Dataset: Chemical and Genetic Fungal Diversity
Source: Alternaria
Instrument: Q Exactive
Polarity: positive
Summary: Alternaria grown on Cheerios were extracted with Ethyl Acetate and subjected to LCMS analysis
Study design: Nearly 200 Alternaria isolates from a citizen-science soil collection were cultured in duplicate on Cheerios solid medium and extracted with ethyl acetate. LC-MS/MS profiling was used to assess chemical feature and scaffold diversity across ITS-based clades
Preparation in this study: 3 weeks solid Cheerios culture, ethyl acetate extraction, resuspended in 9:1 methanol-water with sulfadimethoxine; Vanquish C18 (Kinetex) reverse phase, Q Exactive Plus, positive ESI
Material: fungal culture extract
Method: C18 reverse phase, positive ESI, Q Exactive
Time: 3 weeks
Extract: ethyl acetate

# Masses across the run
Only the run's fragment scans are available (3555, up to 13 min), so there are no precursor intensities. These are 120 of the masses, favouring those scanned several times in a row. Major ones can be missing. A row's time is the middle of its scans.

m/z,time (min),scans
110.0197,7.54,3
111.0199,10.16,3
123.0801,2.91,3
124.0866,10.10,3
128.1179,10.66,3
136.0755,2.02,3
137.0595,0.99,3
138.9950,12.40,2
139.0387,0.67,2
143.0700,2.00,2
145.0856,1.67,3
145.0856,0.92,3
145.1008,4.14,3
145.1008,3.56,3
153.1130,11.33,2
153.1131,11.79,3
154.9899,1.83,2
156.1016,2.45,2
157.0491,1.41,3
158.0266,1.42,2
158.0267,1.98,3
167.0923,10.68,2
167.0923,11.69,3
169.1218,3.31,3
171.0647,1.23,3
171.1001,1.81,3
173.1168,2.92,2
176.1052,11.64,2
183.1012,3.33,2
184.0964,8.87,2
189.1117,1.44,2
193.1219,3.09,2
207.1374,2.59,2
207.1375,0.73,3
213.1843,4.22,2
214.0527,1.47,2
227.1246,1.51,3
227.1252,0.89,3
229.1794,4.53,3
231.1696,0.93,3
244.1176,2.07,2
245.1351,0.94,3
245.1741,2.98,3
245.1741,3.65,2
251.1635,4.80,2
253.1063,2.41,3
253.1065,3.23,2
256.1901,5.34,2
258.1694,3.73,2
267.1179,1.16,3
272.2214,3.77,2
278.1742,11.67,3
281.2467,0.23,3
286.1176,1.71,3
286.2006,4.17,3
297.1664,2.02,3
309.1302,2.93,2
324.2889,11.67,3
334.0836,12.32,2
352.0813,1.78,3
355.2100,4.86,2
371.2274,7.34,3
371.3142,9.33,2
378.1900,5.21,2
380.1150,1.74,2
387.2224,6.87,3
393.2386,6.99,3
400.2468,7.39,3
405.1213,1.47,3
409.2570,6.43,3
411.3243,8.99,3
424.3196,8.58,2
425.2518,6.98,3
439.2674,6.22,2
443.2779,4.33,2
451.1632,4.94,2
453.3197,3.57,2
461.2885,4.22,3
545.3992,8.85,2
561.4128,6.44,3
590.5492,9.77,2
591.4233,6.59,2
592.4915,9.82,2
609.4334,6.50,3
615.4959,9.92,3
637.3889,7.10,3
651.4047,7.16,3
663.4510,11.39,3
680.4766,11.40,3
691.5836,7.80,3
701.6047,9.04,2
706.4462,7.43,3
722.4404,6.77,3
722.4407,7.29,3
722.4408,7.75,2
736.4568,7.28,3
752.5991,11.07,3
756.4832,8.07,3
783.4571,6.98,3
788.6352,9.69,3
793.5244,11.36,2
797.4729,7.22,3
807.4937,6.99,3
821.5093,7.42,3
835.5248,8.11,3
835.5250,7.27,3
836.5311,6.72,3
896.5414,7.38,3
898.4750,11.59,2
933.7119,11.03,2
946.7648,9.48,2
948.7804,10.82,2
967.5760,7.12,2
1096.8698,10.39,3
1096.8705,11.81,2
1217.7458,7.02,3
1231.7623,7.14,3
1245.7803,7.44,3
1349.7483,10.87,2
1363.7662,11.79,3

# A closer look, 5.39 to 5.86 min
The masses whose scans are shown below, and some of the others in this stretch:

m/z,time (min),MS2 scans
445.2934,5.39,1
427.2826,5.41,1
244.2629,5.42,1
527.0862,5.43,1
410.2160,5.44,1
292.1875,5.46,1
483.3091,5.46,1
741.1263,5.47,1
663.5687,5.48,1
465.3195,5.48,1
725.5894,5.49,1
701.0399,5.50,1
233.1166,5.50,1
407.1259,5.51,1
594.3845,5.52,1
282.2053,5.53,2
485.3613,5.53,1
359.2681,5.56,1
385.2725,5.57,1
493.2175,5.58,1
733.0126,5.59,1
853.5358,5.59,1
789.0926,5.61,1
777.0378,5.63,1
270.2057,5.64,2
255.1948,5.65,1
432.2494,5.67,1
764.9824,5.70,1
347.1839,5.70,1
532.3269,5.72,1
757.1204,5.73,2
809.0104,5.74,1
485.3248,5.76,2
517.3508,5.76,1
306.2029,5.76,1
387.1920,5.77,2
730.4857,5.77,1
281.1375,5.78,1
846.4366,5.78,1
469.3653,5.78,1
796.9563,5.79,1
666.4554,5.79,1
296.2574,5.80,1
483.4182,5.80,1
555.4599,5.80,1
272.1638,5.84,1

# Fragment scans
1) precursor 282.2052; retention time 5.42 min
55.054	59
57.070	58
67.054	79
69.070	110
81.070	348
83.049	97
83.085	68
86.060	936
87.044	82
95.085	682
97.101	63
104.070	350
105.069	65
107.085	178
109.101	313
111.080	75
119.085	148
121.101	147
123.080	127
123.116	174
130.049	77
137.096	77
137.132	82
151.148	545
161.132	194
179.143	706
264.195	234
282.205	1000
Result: Ion formula C16H28NO3+; adduct and structure open.
Peak formulas, by exact mass: 282.205 = precursor; 264.195 = C16H26NO2+ loss of H2O; 179.143 = C12H19O+; 161.132 = C12H17+; 151.148 = C11H19+; 137.132 = C10H17+; 137.096 = C9H13O+; 130.049 = C5H8NO3+; 123.116 = C9H15+; 123.080 = C8H11O+; 119.085 = C9H11+; 111.080 = C7H11O+; 109.101 = C8H13+; 107.085 = C8H11+; 105.069 = C8H9+; 104.070 = C4H10NO2+; 97.101 = C7H13+; 95.085 = C7H11+; 87.044 = C4H7O2+; 86.060 = C4H8NO+; 83.085 = C6H11+; 83.049 = C5H7O+; 81.070 = C6H9+; 69.070 = C5H9+; 67.054 = C5H7+; 57.070 = C4H9+; 55.054 = C4H7+

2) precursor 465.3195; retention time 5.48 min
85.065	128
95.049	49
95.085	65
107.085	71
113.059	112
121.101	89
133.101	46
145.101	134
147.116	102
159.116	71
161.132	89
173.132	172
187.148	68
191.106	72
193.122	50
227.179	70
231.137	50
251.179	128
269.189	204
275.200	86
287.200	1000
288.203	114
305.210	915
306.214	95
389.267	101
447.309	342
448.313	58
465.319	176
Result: Ion formula C27H45O6+; adduct and structure open. Likely class: Steroids and steroid derivatives.
Peak formulas, by exact mass: 465.319 = precursor; 447.309 = C27H43O5+ loss of H2O; 389.267 = C24H37O4+ loss of C3H8O2; 305.210 = C19H29O3+; 287.200 = C19H27O2+; 275.200 = C18H27O2+; 251.179 = C19H23+; 231.137 = C15H19O2+; 227.179 = C17H23+; 193.122 = C12H17O2+; 191.106 = C12H15O2+; 187.148 = C14H19+; 173.132 = C13H17+; 161.132 = C12H17+; 159.116 = C12H15+; 147.116 = C11H15+; 145.101 = C11H13+; 133.101 = C10H13+; 113.059 = C6H9O2+; 107.085 = C8H11+; 95.085 = C7H11+; 95.049 = C6H7O+; 85.065 = C5H9O+

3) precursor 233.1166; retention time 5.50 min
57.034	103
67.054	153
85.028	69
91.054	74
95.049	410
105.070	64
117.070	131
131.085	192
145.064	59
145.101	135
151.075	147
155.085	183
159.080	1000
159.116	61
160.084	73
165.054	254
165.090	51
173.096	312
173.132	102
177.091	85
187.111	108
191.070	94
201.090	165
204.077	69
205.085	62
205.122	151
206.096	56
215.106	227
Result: Ion formula C14H17O3+; adduct and structure open.
Peak formulas, by exact mass: 215.106 = C14H15O2+ loss of H2O; 205.122 = C13H17O2+ loss of CO; 205.085 = C12H13O3+ loss of C2H4; 201.090 = C13H13O2+ loss of CH4O; 191.070 = C11H11O3+ loss of C3H6; 187.111 = C13H15O+ loss of CH2O2; 177.091 = C11H13O2+ loss of C3H4O; 173.096 = C12H13O+ loss of C2H4O2; 165.090 = C10H13O2+ loss of C4H4O; 165.054 = C9H9O3+ loss of C5H8; 159.116 = C12H15+ loss of C2H2O3; 159.080 = C11H11O+ loss of C3H6O2; 155.085 = C12H11+ loss of C2H6O3; 151.075 = C9H11O2+ loss of C5H6O; 145.101 = C11H13+ loss of C3H4O3; 145.064 = C10H9O+ loss of C4H8O2; 131.085 = C10H11+; 117.070 = C9H9+; 105.070 = C8H9+; 95.049 = C6H7O+; 91.054 = C7H7+; 85.028 = C4H5O2+; 67.054 = C5H7+; 57.034 = C3H5O+

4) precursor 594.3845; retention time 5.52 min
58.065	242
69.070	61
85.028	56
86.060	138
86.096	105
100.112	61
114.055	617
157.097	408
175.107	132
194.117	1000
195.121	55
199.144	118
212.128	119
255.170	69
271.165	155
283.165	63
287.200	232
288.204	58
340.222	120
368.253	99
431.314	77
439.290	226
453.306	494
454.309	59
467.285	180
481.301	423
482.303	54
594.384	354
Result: C30H52N5O7+; most likely C30H51N5O7 as [M+H]+. No structure assigned. Likely class: Peptidomimetics.
Possible structures for C30H51N5O7 [M+H]+ (probability): Destruxin B, CCC(C)C1N=C(O)C2CCCN2C(=O)C(CC(C)C)OC(=O)CCN=C(O)C(C)N(C)C(=O)C(C(C)C)N(C)C1=O: 10%; Bursaphelocide-B, CCC(C)C1N=C(O)C2CCCN2C(=O)C(C(C)CC)OC(=O)CCN=C(O)C(C)N(C)C(=O)C(C(C)C)N(C)C1=O: 5%; none of these: 85%
Peak formulas, by exact mass: 594.384 = precursor; 481.301 = C24H41N4O6+; 467.285 = C23H39N4O6+; 453.306 = C23H41N4O5+; 439.290 = C22H39N4O5+; 368.253 = C19H34N3O4+; 340.222 = C17H30N3O4+; 287.200 = C19H27O2+; 283.165 = C14H23N2O4+; 271.165 = C13H23N2O4+; 255.170 = C13H23N2O3+; 212.128 = C11H18NO3+; 199.144 = C10H19N2O2+; 194.117 = C11H16NO2+; 175.107 = C7H15N2O3+; 157.097 = C7H13N2O2+; 114.055 = C5H8NO2+; 100.112 = C6H14N+; 86.096 = C5H12N+; 86.060 = C4H8NO+; 85.028 = C4H5O2+; 69.070 = C5H9+; 58.065 = C3H8N+

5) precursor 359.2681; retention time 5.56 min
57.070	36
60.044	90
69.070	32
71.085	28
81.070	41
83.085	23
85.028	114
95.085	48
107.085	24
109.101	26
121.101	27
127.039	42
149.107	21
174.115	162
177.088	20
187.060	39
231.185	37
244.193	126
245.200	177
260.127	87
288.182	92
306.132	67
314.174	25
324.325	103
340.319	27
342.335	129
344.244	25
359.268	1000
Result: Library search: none. Formula: undetermined. Low-mass fragments fit 149.107 C9H13N2+, 127.039 C6H7O3+, 109.101 C8H13+, 107.085 C8H11+, 95.085 C7H11+, 85.028 C4H5O2+, 83.085 C6H11+, 81.070 C6H9+, 71.085 C5H11+, 69.070 C5H9+, 60.044 C2H6NO+, 57.070 C4H9+.

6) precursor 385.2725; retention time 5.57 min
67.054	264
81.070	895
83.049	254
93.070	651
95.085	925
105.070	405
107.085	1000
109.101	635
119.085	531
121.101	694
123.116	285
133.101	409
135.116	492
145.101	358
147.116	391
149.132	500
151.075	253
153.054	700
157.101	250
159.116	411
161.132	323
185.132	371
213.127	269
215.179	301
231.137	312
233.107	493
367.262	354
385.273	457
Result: Ion formula C25H37O3+; adduct and structure open. Likely class: Prenol lipids.
Peak formulas, by exact mass: 385.273 = precursor; 367.262 = C25H35O2+ loss of H2O; 231.137 = C15H19O2+; 215.179 = C16H23+; 213.127 = C15H17O+; 185.132 = C14H17+; 161.132 = C12H17+; 159.116 = C12H15+; 157.101 = C12H13+; 153.054 = C8H9O3+; 151.075 = C9H11O2+; 149.132 = C11H17+; 147.116 = C11H15+; 145.101 = C11H13+; 135.116 = C10H15+; 133.101 = C10H13+; 123.116 = C9H15+; 119.085 = C9H11+; 109.101 = C8H13+; 107.085 = C8H11+; 105.070 = C8H9+; 95.085 = C7H11+; 93.070 = C7H9+; 83.049 = C5H7O+; 81.070 = C6H9+; 67.054 = C5H7+

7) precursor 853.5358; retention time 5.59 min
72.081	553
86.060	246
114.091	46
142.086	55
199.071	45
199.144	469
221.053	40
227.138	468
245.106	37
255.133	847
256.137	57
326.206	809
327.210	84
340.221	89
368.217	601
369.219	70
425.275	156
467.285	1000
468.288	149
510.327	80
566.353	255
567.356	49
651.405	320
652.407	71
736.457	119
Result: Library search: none. Formula: undetermined. Low-mass fragments fit 142.086 C7H12NO2+, 86.060 C4H8NO+, 72.081 C4H10N+.

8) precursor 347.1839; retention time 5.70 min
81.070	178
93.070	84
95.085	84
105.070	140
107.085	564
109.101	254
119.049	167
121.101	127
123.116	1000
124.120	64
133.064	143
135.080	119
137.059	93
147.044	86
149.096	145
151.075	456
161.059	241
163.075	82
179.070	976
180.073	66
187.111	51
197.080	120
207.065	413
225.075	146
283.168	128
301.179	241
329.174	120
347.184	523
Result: Ion formula C20H27O5+; adduct and structure open.
Peak formulas, by exact mass: 347.184 = precursor; 329.174 = C20H25O4+ loss of H2O; 301.179 = C19H25O3+ loss of CH2O2; 283.168 = C19H23O2+ loss of CH2O2 + H2O; 225.075 = C11H13O5+; 207.065 = C11H11O4+; 197.080 = C10H13O4+; 187.111 = C13H15O+; 179.070 = C10H11O3+; 163.075 = C10H11O2+; 161.059 = C10H9O2+; 151.075 = C9H11O2+; 149.096 = C10H13O+; 147.044 = C9H7O2+; 137.059 = C8H9O2+; 135.080 = C9H11O+; 133.064 = C9H9O+; 123.116 = C9H15+; 119.049 = C8H7O+; 109.101 = C8H13+; 107.085 = C8H11+; 105.070 = C8H9+; 95.085 = C7H11+; 93.070 = C7H9+; 81.070 = C6H9+

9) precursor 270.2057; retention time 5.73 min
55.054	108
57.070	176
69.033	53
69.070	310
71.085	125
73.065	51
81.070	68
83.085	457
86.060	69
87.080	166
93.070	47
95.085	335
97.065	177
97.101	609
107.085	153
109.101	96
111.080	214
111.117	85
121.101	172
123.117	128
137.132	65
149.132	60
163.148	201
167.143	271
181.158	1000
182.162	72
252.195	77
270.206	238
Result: Ion formula C15H28NO3+; adduct and structure open.
Peak formulas, by exact mass: 270.206 = precursor; 252.195 = C15H26NO2+ loss of H2O; 181.158 = C12H21O+ loss of C3H7NO2; 167.143 = C11H19O+; 163.148 = C12H19+; 149.132 = C11H17+; 137.132 = C10H17+; 123.117 = C9H15+; 111.117 = C8H15+; 111.080 = C7H11O+; 109.101 = C8H13+; 107.085 = C8H11+; 97.101 = C7H13+; 97.065 = C6H9O+; 95.085 = C7H11+; 93.070 = C7H9+; 87.080 = C5H11O+; 86.060 = C4H8NO+; 83.085 = C6H11+; 81.070 = C6H9+; 73.065 = C4H9O+; 71.085 = C5H11+; 69.070 = C5H9+; 69.033 = C4H5O+; 57.070 = C4H9+; 55.054 = C4H7+

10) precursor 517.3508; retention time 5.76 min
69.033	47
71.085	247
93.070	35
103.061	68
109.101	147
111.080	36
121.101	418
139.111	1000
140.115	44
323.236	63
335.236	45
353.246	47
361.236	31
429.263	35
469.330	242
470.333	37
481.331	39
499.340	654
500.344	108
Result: Ion formula C31H49O6+; adduct and structure open.
Peak formulas, by exact mass: 499.340 = C31H47O5+ loss of H2O; 469.330 = C30H45O4+ loss of CH4O2; 353.246 = C24H33O2+; 323.236 = C23H31O+; 139.111 = C9H15O+; 109.101 = C8H13+; 71.085 = C5H11+; 69.033 = C4H5O+

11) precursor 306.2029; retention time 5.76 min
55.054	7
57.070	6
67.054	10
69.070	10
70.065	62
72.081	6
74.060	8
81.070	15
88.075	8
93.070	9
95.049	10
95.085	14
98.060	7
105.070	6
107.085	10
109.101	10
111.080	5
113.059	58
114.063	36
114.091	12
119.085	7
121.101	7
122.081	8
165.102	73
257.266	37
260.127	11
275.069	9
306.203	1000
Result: Ion formula C16H29NNaO3+; adduct and structure open. This ion alone may not settle the call.
Peak formulas, by exact mass: 306.203 = precursor; 122.081 = C4H12NO3+; 119.085 = C9H11+; 114.091 = C6H12NO+; 113.059 = C6H9O2+; 111.080 = C7H11O+; 109.101 = C8H13+; 107.085 = C8H11+; 105.070 = C8H9+; 98.060 = C5H8NO+; 95.085 = C7H11+; 95.049 = C6H7O+; 93.070 = C7H9+; 88.075 = C4H10NO+; 81.070 = C6H9+; 74.060 = C3H8NO+; 72.081 = C4H10N+; 70.065 = C4H8N+; 69.070 = C5H9+; 67.054 = C5H7+; 57.070 = C4H9+; 55.054 = C4H7+

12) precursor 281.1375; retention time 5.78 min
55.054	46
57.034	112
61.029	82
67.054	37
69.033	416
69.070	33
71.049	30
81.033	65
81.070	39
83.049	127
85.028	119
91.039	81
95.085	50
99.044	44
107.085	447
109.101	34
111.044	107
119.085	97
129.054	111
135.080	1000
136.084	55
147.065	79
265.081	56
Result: Ion formula C15H21O5+; adduct and structure open.
Possible structures for C15H22O6 [M+H-H2O]+ (probability): Cc1ccc(C2OC(CO)C(O)C(C(O)CO)O2)cc1C: 27%; Cc1ccc(C2OCC(O)C(C(O)C(O)CO)O2)cc1C: 9%; Cc1ccc(C2OCC(O)C(C(O)C(O)CO)O2)c(C)c1: 7%; none of these: 57%
Peak formulas, by exact mass: 147.065 = C6H11O4+; 135.080 = C9H11O+; 129.054 = C6H9O3+; 119.085 = C9H11+; 111.044 = C6H7O2+; 107.085 = C8H11+; 99.044 = C5H7O2+; 95.085 = C7H11+; 91.039 = C3H7O3+; 85.028 = C4H5O2+; 83.049 = C5H7O+; 81.033 = C5H5O+; 69.033 = C4H5O+; 61.029 = C2H5O2+; 57.034 = C3H5O+; 55.054 = C4H7+

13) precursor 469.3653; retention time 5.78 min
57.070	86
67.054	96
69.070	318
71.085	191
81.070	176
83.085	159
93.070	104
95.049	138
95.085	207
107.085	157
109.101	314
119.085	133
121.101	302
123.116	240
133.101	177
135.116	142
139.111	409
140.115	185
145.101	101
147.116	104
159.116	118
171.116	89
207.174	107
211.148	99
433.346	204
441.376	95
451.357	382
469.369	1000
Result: Ion formula probably C31H49O3+.
Peak formulas, by exact mass: 469.369 = precursor; 451.357 = C31H47O2+ loss of H2O; 433.346 = C31H45O+ loss of 2 H2O; 211.148 = C16H19+; 207.174 = C14H23O+; 171.116 = C13H15+; 159.116 = C12H15+; 147.116 = C11H15+; 145.101 = C11H13+; 139.111 = C9H15O+; 135.116 = C10H15+; 133.101 = C10H13+; 123.116 = C9H15+; 119.085 = C9H11+; 109.101 = C8H13+; 107.085 = C8H11+; 95.085 = C7H11+; 95.049 = C6H7O+; 93.070 = C7H9+; 83.085 = C6H11+; 81.070 = C6H9+; 71.085 = C5H11+; 69.070 = C5H9+; 67.054 = C5H7+; 57.070 = C4H9+

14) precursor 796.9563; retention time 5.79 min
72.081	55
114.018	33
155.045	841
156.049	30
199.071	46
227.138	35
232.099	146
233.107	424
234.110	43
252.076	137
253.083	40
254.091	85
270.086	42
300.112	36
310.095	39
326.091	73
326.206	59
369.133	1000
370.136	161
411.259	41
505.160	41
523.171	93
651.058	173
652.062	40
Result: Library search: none. Formula: undetermined. Low-mass fragments fit 155.045 C6H7N2O3+, 72.081 C4H10N+.

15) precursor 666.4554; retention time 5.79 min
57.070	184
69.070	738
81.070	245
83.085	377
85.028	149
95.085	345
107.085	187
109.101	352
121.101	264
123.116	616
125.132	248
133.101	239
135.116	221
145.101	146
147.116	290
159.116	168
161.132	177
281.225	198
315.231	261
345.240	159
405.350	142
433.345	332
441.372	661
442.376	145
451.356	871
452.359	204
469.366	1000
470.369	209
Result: C37H64NO9+; most likely C37H60O9 as [M+NH4]+. No structure assigned.
Peak formulas, by exact mass: 469.366 = C31H49O3+; 441.372 = C30H49O2+; 345.240 = C22H33O3+; 315.231 = C21H31O2+; 281.225 = C21H29+; 161.132 = C12H17+; 159.116 = C12H15+; 147.116 = C11H15+; 145.101 = C11H13+; 135.116 = C10H15+; 133.101 = C10H13+; 125.132 = C9H17+; 123.116 = C9H15+; 109.101 = C8H13+; 107.085 = C8H11+; 95.085 = C7H11+; 85.028 = C4H5O2+; 83.085 = C6H11+; 81.070 = C6H9+; 69.070 = C5H9+; 57.070 = C4H9+

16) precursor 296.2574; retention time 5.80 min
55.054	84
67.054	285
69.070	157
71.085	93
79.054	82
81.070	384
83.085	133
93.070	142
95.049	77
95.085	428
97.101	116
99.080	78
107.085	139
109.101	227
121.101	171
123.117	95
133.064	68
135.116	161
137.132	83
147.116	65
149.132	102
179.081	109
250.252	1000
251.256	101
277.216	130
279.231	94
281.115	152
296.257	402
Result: Ion formula C18H34NO2+; adduct and structure open.
Peak formulas, by exact mass: 296.257 = precursor; 279.231 = C18H31O2+ loss of NH3; 250.252 = C17H32N+ loss of CH2O2; 149.132 = C11H17+; 147.116 = C11H15+; 137.132 = C10H17+; 135.116 = C10H15+; 133.064 = C9H9O+; 123.117 = C9H15+; 109.101 = C8H13+; 107.085 = C8H11+; 99.080 = C6H11O+; 97.101 = C7H13+; 95.085 = C7H11+; 95.049 = C6H7O+; 93.070 = C7H9+; 83.085 = C6H11+; 81.070 = C6H9+; 79.054 = C6H7+; 71.085 = C5H11+; 69.070 = C5H9+; 67.054 = C5H7+; 55.054 = C4H7+

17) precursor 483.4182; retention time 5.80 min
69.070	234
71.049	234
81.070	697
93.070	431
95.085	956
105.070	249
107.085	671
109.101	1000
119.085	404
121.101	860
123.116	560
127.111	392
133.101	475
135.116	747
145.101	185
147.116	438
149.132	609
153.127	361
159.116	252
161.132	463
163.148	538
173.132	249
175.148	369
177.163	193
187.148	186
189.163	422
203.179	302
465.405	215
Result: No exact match. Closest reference: Protopanaxadiol, CC(C)=CCCC(C)(O)C1CCC2(C)C1C(O)CC1C3(C)CCC(O)C(C)(C)C3CCC12C ([M+H-2H2O]+ 425.3778), shifted by +58.0419 (+C3H6O). That gives C33H55O2+. The formula is firmer than the structure.
Peak formulas, by exact mass: 203.179 = C15H23+; 189.163 = C14H21+; 187.148 = C14H19+; 177.163 = C13H21+; 175.148 = C13H19+; 173.132 = C13H17+; 163.148 = C12H19+; 161.132 = C12H17+; 159.116 = C12H15+; 153.127 = C10H17O+; 149.132 = C11H17+; 147.116 = C11H15+; 145.101 = C11H13+; 135.116 = C10H15+; 133.101 = C10H13+; 127.111 = C8H15O+; 123.116 = C9H15+; 119.085 = C9H11+; 109.101 = C8H13+; 107.085 = C8H11+; 105.070 = C8H9+; 95.085 = C7H11+; 93.070 = C7H9+; 81.070 = C6H9+; 69.070 = C5H9+

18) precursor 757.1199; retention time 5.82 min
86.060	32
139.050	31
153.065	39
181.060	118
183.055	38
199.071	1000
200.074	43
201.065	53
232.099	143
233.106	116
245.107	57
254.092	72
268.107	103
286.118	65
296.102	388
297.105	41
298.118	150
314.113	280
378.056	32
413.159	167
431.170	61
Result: C32H32N6O8S4, seen as [M+H]+. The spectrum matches Verticillin D, CC(O)C12SSC3(C(=O)N1C)C(O)C1(C45c6ccccc6NC4N4C(=O)C6(C(C)O)SSC4(C(=O)N6C)C5O)c4ccccc4NC1N3C2=O (MSI level 2). Regioisomers cannot be ruled out by MS2. Compound class: Organoheterocyclic compounds / Indoles and derivatives.

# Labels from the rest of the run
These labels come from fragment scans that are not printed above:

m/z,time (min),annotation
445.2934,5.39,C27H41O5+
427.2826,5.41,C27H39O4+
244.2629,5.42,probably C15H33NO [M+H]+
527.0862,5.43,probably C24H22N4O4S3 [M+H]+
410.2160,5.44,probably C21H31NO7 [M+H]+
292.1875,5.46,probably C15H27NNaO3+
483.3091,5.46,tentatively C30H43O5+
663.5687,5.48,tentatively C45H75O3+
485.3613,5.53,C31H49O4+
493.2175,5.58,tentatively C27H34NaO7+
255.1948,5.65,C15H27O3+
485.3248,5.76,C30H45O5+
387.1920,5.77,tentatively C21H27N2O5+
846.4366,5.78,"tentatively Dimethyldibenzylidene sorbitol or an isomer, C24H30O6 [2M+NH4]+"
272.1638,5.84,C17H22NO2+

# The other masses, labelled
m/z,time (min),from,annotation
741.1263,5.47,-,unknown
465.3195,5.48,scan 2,C27H45O6+
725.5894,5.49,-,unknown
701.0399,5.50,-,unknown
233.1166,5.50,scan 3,C14H17O3+
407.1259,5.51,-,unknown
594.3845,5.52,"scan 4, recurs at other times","probably C30H51N5O7 [M+H]+ (perhaps background, or a peak's tail)"
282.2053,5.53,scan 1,C16H28NO3+
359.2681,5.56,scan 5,unknown
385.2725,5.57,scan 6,C25H37O3+
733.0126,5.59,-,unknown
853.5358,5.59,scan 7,unknown
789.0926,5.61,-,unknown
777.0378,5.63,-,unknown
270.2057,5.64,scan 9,C15H28NO3+
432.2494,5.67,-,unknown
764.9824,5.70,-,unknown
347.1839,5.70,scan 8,C20H27O5+
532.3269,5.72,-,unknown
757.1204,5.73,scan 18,"putatively Verticillin D, C32H32N6O8S4 [M+H]+"
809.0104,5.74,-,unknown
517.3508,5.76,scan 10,C31H49O6+
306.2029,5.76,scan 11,probably C16H29NNaO3+
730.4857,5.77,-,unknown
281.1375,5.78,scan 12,C15H21O5+
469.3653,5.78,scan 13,tentatively C31H49O3+
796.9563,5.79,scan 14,unknown
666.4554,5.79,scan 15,probably C37H60O9 [M+NH4]+
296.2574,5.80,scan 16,C18H34NO2+
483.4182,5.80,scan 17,C33H55O2+
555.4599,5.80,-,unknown